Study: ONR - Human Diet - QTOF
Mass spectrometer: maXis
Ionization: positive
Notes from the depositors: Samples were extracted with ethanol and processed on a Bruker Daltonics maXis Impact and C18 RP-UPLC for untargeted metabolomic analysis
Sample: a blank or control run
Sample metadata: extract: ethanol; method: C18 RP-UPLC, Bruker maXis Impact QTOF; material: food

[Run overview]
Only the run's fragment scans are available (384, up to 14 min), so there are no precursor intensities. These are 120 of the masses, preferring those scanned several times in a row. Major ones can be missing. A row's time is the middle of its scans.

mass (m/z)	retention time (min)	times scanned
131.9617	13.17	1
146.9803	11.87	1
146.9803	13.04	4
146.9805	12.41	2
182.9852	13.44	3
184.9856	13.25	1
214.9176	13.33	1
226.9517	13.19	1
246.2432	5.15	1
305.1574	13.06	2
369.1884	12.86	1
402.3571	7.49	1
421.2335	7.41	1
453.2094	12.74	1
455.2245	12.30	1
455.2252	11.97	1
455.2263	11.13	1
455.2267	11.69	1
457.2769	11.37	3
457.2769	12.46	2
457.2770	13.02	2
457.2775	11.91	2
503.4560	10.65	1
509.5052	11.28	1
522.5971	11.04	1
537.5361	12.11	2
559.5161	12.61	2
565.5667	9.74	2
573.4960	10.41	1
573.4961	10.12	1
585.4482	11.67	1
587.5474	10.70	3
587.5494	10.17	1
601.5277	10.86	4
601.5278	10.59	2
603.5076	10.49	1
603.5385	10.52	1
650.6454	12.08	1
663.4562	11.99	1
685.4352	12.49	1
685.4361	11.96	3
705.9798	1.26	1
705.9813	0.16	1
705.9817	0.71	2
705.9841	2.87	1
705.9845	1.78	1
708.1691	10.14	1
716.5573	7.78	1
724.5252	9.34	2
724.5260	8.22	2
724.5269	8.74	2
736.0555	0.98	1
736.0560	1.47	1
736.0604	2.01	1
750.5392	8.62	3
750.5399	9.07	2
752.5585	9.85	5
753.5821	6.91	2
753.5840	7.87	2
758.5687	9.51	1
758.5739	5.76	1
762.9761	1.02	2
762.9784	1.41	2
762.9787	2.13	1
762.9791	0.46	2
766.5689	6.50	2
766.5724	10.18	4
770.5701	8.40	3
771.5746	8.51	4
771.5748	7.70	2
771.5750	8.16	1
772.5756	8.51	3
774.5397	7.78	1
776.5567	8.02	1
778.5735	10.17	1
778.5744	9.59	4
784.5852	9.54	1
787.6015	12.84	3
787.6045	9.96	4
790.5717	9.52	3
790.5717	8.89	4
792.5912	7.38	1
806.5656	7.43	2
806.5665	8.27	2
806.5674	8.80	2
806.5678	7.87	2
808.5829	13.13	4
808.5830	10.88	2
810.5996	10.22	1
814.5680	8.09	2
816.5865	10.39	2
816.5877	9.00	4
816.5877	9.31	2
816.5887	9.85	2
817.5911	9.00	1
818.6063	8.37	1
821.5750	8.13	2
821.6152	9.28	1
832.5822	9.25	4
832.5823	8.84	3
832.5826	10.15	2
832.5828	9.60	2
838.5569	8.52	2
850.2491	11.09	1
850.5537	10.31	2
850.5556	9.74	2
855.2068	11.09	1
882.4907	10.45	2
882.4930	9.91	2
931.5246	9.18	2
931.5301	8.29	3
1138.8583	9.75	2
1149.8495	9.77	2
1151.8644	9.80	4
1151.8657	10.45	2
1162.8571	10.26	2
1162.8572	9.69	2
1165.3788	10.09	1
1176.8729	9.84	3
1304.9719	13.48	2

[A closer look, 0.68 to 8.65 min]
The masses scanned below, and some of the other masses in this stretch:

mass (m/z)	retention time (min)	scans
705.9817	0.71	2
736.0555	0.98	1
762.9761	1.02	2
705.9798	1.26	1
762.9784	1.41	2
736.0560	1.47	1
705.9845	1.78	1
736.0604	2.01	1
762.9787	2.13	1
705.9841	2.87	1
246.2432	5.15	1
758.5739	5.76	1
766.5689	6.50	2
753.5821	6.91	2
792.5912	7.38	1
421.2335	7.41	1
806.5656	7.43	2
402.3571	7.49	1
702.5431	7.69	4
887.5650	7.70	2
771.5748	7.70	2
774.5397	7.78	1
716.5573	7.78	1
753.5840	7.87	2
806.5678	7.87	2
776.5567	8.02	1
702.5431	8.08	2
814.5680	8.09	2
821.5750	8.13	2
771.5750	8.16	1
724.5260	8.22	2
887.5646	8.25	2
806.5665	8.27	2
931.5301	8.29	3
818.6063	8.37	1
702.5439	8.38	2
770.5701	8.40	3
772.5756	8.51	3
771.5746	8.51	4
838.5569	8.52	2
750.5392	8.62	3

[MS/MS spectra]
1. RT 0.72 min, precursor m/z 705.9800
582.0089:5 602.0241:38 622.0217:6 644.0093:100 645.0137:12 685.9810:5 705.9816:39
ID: No confident formula. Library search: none.

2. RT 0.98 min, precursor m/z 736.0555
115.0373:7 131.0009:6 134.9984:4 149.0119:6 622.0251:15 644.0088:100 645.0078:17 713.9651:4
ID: C29H15FN7O16+ fits the precursor's mass; [M+H]+ of C29H14FN7O16. Structure not assigned.

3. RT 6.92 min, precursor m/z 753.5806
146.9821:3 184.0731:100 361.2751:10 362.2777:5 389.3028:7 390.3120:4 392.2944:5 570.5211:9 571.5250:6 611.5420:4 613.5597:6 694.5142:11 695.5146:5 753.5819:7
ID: No confident formula. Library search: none. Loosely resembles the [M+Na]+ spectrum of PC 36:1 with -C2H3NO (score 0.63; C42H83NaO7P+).

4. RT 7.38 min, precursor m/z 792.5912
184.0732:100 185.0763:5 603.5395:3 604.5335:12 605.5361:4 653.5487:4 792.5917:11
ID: ether phosphatidylcholine; PC O-38:6; C46H82NO7P; [M+H]+.

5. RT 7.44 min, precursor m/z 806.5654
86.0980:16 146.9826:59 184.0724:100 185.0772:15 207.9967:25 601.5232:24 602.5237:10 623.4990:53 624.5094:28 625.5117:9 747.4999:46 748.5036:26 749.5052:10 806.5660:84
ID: C46H81NO8P+; most likely C46H80NO8P as [M+H]+. No structure assigned. (p = 0.92). Likely class: Glycerophospholipids.
Assigned peaks: 748.5036 C43H73O8P+•; 623.4990 C34H72O7P+ loss of C12H9NO; 601.5232 C42H67NO+•

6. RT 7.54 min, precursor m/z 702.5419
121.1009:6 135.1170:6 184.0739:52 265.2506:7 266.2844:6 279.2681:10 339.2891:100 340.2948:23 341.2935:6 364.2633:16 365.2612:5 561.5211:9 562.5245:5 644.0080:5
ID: The ion is C39H77NO7P+. (p = 1.00). Likely class: Glycerophospholipids.
Assigned peaks: 364.2633 C25H34NO+; 339.2891 C21H39O3+; 279.2681 C19H35O+; 266.2844 C18H36N+; 135.1170 C10H15+; 121.1009 C9H13+

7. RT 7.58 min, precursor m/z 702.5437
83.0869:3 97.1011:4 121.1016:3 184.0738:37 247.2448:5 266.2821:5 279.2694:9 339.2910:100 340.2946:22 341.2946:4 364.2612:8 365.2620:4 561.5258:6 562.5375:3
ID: The ion is C39H77NO7P+. (p = 1.00). Likely class: Glycerophospholipids.
Assigned peaks: 561.5258 C37H69O3+ loss of C2H8NO4P; 364.2612 C18H39NO4P+; 339.2910 C24H37N+•; 279.2694 C19H35O+

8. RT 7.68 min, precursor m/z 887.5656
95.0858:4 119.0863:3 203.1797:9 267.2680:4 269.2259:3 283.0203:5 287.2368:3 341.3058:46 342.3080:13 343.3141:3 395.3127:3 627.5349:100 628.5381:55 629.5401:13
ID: C47H84O13P+; most likely C47H83O13P as [M+H]+. No structure assigned. (p = 0.98). Likely class: Glycerophospholipids.
Assigned peaks: 627.5349 C41H71O4+; 341.3058 C21H41O3+; 283.0203 C8H12O9P+; 203.1797 C15H23+

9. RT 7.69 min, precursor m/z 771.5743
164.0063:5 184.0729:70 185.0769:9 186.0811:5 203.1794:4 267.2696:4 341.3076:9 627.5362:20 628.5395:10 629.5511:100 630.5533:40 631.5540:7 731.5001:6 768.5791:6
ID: Best ion formula, uncertain: C43H81NO8P+. The selected precursor is its M+1 isotope peak. (p = 0.77)

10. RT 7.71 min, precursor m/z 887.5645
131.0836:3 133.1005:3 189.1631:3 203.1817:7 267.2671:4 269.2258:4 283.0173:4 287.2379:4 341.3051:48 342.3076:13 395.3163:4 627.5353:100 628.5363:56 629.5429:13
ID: C47H84O13P+; most likely C47H83O13P as [M+H]+. No structure assigned. (p = 0.98). Likely class: Glycerophospholipids.
Assigned peaks: 627.5353 C41H71O4+; 341.3051 C21H41O3+; 269.2258 C20H29+

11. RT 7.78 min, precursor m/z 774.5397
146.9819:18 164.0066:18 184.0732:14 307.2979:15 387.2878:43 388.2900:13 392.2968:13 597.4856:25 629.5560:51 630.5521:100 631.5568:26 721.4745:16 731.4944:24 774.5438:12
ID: No confident formula. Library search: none.

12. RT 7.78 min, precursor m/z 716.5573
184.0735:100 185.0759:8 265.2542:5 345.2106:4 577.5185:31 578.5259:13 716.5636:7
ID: ether phosphatidylcholine; PC O-32:2; C40H78NO7P; [M+H]+. Only the total of carbons and double bonds is known.
Assigned peaks: 716.5636 precursor; 578.5259 C33H73NO4P+ loss of C7H6O3; 577.5185 C37H69O4+ loss of C3H10NO3P

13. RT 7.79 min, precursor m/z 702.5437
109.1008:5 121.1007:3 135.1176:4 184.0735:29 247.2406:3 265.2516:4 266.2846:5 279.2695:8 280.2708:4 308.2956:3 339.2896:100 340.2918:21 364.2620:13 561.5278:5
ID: The ion is C39H77NO7P+. (p = 1.00). Likely class: Glycerophospholipids.
Assigned peaks: 364.2620 C18H39NO4P+; 339.2896 C21H39O3+; 279.2695 C19H35O+; 266.2846 C18H36N+; 265.2516 C18H33O+; 135.1176 C10H15+; 109.1008 C8H13+

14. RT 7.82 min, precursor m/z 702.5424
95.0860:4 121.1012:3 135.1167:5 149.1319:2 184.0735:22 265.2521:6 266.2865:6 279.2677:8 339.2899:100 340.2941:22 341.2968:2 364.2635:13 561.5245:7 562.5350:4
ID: The ion is C39H77NO7P+. (p = 1.00). Likely class: Glycerophospholipids.
Assigned peaks: 562.5350 C33H73NO3P+ loss of C6H4O4; 561.5245 C37H69O3+ loss of C2H8NO4P; 364.2635 C25H34NO+; 339.2899 C21H39O3+; 279.2677 C19H35O+; 265.2521 C18H33O+; 135.1167 C10H15+; 95.0860 C7H11+

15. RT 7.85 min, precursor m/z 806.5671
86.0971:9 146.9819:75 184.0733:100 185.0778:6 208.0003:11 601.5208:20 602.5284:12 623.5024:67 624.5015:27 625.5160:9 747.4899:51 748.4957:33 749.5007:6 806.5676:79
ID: C46H81NO8P+; most likely C46H80NO8P as [M+H]+. No structure assigned. (p = 0.92). Likely class: Glycerophospholipids.
Assigned peaks: 806.5676 precursor; 625.5160 C34H74O7P+ loss of C12H7NO; 624.5015 C40H66NO4+ loss of C6H15O4P; 601.5208 C39H69O4+; 208.0003 C5H7NO6P+; 86.0971 C5H12N+

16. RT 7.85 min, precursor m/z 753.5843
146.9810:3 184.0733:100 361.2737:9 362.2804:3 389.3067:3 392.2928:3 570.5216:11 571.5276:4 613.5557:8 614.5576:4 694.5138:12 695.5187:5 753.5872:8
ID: Best ion formula, uncertain: C41H83N2NaO6P+. (p = 0.81). Likely class: Sphingolipids.
Assigned peaks: 753.5872 precursor; 694.5138 C38H74NNaO6P+ loss of C3H9N; 570.5216 C36H69NNaO2+ loss of C5H14NO4P

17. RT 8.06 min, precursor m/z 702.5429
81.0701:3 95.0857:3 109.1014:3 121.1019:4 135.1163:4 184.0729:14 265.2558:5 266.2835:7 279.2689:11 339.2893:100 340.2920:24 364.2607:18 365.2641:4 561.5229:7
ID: The ion is C39H77NO7P+. (p = 1.00). Likely class: Glycerophospholipids.
Assigned peaks: 561.5229 C37H69O3+ loss of C2H8NO4P; 364.2607 C18H39NO4P+; 339.2893 C21H39O3+; 279.2689 C19H35O+; 266.2835 C18H36N+; 121.1019 C9H13+

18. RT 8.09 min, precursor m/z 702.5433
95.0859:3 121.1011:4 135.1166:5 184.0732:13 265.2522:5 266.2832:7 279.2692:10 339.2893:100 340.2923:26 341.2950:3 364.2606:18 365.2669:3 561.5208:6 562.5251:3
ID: The ion is C39H77NO7P+. (p = 1.00). Likely class: Glycerophospholipids.
Assigned peaks: 364.2606 C18H39NO4P+; 339.2893 C21H39O3+; 279.2692 C19H35O+; 265.2522 C18H33O+; 135.1166 C10H15+

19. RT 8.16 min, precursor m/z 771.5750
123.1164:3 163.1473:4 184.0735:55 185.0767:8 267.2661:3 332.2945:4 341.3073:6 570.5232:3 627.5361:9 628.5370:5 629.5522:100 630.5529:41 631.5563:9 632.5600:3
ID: Best ion formula, uncertain: C43H81NO8P+. The selected precursor is its M+1 isotope peak. (p = 0.61)

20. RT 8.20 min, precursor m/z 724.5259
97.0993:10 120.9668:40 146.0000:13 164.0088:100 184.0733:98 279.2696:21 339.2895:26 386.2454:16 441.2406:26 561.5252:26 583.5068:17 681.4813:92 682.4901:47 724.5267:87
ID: Best ion formula, uncertain: C41H75NO7P+. A better scan would help confirm this.

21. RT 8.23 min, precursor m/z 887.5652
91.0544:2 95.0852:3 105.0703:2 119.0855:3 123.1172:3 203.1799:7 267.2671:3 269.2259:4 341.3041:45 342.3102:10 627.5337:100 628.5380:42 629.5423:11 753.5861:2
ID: C47H84O13P+; most likely C47H83O13P as [M+H]+. No structure assigned. (p = 0.99). Likely class: Glycerophospholipids.
Assigned peaks: 627.5337 C41H71O4+; 341.3041 C21H41O3+; 203.1799 C15H23+

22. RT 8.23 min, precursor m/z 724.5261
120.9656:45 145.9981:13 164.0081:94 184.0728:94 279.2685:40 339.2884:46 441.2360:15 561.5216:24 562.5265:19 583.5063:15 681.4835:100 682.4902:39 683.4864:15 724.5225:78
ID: Best ion formula, uncertain: C39H76NNaO7P+. (p = 0.69). Likely class: Glycerophospholipids.
Assigned peaks: 724.5225 precursor; 681.4835 C37H71NaO7P+ loss of C2H5N; 583.5063 C37H68NaO3+ loss of C2H8NO4P; 561.5216 C35H70NaO3+ loss of C4H6NO4P; 441.2360 C21H39NaO6P+; 279.2685 C19H35O+; 164.0081 C2H8NNaO4P+; 145.9981 C2H6NNaO3P+

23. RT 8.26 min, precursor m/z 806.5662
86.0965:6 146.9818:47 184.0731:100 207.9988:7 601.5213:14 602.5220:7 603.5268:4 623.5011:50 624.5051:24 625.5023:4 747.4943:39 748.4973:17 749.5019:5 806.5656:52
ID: C46H81NO8P+; most likely C46H80NO8P as [M+H]+. No structure assigned. (p = 0.93). Likely class: Glycerophospholipids.
Assigned peaks: 806.5656 precursor; 747.4943 C43H72O8P+ loss of C3H9N; 601.5213 C39H69O4+; 86.0965 C5H12N+

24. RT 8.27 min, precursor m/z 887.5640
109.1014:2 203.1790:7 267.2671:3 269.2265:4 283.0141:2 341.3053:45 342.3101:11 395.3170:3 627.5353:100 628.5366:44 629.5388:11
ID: C47H84O13P+; most likely C47H83O13P as [M+H]+. No structure assigned. (p = 0.99). Likely class: Glycerophospholipids.
Assigned peaks: 627.5353 C41H71O4+; 341.3053 C21H41O3+; 269.2265 C20H29+; 203.1790 C15H23+

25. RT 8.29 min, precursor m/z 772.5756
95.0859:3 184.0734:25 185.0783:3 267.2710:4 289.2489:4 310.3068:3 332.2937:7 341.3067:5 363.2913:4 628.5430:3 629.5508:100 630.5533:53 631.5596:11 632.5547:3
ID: Best ion formula, uncertain: C43H81NO8P+. The selected precursor is its M+2 isotope peak. (p = 0.72)

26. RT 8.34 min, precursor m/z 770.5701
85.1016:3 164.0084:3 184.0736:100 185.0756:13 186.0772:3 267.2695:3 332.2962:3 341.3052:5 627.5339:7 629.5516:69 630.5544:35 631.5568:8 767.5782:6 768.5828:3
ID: The ion is C43H81NO8P+. (p = 1.00). Likely class: Glycerophospholipids.
Assigned peaks: 629.5516 C41H73O4+ loss of C2H8NO4P; 627.5339 C41H71O4+; 341.3052 C21H41O3+

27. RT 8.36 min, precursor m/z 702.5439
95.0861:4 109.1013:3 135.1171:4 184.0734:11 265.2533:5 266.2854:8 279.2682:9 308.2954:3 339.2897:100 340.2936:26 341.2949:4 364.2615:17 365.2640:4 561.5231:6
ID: The ion is C39H77NO7P+. (p = 1.00). Likely class: Glycerophospholipids.
Assigned peaks: 561.5231 C37H69O3+ loss of C2H8NO4P; 364.2615 C18H39NO4P+; 339.2897 C21H39O3+; 279.2682 C19H35O+; 266.2854 C18H36N+; 265.2533 C18H33O+; 135.1171 C10H15+; 95.0861 C7H11+

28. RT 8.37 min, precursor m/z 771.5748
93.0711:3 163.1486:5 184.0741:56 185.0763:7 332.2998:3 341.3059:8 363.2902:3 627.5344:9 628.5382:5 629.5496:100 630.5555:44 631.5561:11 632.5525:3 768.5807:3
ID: The ion is C43H81NO8P+. (p = 0.92) Likely class: Glycerophospholipids. The selected precursor is its M+1 isotope peak.

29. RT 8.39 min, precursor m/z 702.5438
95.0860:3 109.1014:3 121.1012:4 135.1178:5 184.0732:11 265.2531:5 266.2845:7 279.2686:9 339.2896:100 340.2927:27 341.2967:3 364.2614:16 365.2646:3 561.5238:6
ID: The ion is C39H77NO7P+. (p = 1.00). Likely class: Glycerophospholipids.
Assigned peaks: 561.5238 C37H69O3+ loss of C2H8NO4P; 364.2614 C18H39NO4P+; 339.2896 C21H39O3+; 279.2686 C19H35O+; 266.2845 C18H36N+; 265.2531 C18H33O+; 135.1178 C10H15+; 121.1012 C9H13+

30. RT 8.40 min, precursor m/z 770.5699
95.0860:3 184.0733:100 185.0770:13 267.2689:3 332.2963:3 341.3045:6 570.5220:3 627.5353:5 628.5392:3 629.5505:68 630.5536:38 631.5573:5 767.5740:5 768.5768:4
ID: The ion is C43H81NO8P+. (p = 1.00). Likely class: Glycerophospholipids.
Assigned peaks: 629.5505 C41H73O4+ loss of C2H8NO4P; 627.5353 C41H71O4+; 341.3045 C21H41O3+

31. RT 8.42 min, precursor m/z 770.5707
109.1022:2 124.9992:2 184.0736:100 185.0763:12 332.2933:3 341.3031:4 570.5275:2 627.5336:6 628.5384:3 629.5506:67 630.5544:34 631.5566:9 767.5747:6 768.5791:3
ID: The ion is C43H81NO8P+. (p = 1.00). Likely class: Glycerophospholipids.
Assigned peaks: 629.5506 C41H73O4+ loss of C2H8NO4P; 627.5336 C41H71O4+

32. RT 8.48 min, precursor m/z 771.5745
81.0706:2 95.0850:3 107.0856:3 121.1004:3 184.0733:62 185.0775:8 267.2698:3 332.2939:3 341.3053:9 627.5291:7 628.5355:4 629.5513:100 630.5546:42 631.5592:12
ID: The ion is C43H81NO8P+. (p = 0.95) Likely class: Glycerophospholipids. The selected precursor is its M+1 isotope peak.

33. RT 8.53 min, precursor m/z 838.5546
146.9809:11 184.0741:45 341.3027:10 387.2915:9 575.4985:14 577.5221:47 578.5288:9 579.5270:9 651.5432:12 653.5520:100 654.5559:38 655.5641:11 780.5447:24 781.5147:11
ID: C46H81NO10P+; most likely C46H80NO10P as [M+H]+. No structure assigned. (p = 0.92). Likely class: Glycerophospholipids.
Assigned peaks: 655.5641 C43H75O4+ loss of C3H6NO6P; 653.5520 C43H73O4+ loss of C3H8NO6P; 146.9809 C3HNO6+•

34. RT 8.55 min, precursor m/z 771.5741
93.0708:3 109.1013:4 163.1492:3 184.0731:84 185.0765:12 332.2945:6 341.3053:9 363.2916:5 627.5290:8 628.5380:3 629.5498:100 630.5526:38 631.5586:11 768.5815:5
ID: Best ion formula, uncertain: C43H81NO8P+. The selected precursor is its M+1 isotope peak. (p = 0.77)

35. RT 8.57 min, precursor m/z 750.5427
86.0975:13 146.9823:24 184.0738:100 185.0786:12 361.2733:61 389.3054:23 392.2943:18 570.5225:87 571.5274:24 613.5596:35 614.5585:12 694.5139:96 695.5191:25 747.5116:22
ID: The ion is C41H78NNaO7P+. (p = 0.90). Likely class: Glycerophospholipids. Another ion of the same compound would help confirm this.
Assigned peaks: 694.5139 C38H74NNaO6P+ loss of C3H4O; 389.3054 C25H41O3+; 361.2733 C23H37O3+; 146.9823 C2H5NaO4P+

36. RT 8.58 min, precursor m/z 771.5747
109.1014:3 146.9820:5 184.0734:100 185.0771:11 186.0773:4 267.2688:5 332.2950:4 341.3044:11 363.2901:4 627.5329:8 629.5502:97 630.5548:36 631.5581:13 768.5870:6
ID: Best ion formula, uncertain: C43H81NO8P+. The selected precursor is its M+1 isotope peak. (p = 0.74)

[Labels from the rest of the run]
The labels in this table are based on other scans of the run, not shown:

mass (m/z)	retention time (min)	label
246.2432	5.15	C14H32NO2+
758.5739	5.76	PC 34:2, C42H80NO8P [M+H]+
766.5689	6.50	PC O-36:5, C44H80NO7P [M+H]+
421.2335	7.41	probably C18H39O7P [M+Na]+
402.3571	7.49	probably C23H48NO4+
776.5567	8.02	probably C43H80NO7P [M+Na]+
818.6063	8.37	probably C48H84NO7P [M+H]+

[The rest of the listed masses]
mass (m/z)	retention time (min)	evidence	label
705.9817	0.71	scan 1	unlabelled
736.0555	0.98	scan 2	probably C29H14FN7O16 [M+H]+
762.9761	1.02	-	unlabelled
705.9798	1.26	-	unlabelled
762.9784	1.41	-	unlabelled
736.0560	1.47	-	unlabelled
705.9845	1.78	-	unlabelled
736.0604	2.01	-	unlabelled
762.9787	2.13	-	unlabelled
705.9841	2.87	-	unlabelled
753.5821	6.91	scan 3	unlabelled
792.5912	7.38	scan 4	PC O-38:6, C46H82NO7P [M+H]+
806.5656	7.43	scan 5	probably C46H80NO8P [M+H]+
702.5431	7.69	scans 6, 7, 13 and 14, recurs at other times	C39H77NO7P+ (perhaps background, or a peak's tail)
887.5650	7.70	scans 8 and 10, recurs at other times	probably C47H83O13P [M+H]+ (perhaps background, or a peak's tail)
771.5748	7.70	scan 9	perhaps an isotope peak of C43H81NO8P+
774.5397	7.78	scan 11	unlabelled
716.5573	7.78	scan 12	PC O-32:2, C40H78NO7P [M+H]+
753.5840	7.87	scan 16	tentatively C41H83N2NaO6P+
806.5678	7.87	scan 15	probably C46H80NO8P [M+H]+
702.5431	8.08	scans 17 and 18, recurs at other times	C39H77NO7P+ (perhaps background, or a peak's tail)
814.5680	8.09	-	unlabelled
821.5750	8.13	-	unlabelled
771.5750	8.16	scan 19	perhaps an isotope peak of C43H81NO8P+
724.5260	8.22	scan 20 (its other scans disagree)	tentatively C41H75NO7P+
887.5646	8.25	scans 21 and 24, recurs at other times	probably C47H83O13P [M+H]+ (perhaps background, or a peak's tail)
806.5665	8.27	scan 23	probably C46H80NO8P [M+H]+
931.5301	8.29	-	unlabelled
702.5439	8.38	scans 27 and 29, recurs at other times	C39H77NO7P+ (perhaps background, or a peak's tail)
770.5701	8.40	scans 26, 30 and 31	C43H81NO8P+
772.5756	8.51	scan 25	perhaps an isotope peak of C43H81NO8P+
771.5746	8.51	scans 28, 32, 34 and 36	perhaps an isotope peak of C43H81NO8P+
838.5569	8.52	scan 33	probably C46H80NO10P [M+H]+
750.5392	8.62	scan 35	probably C41H78NNaO7P+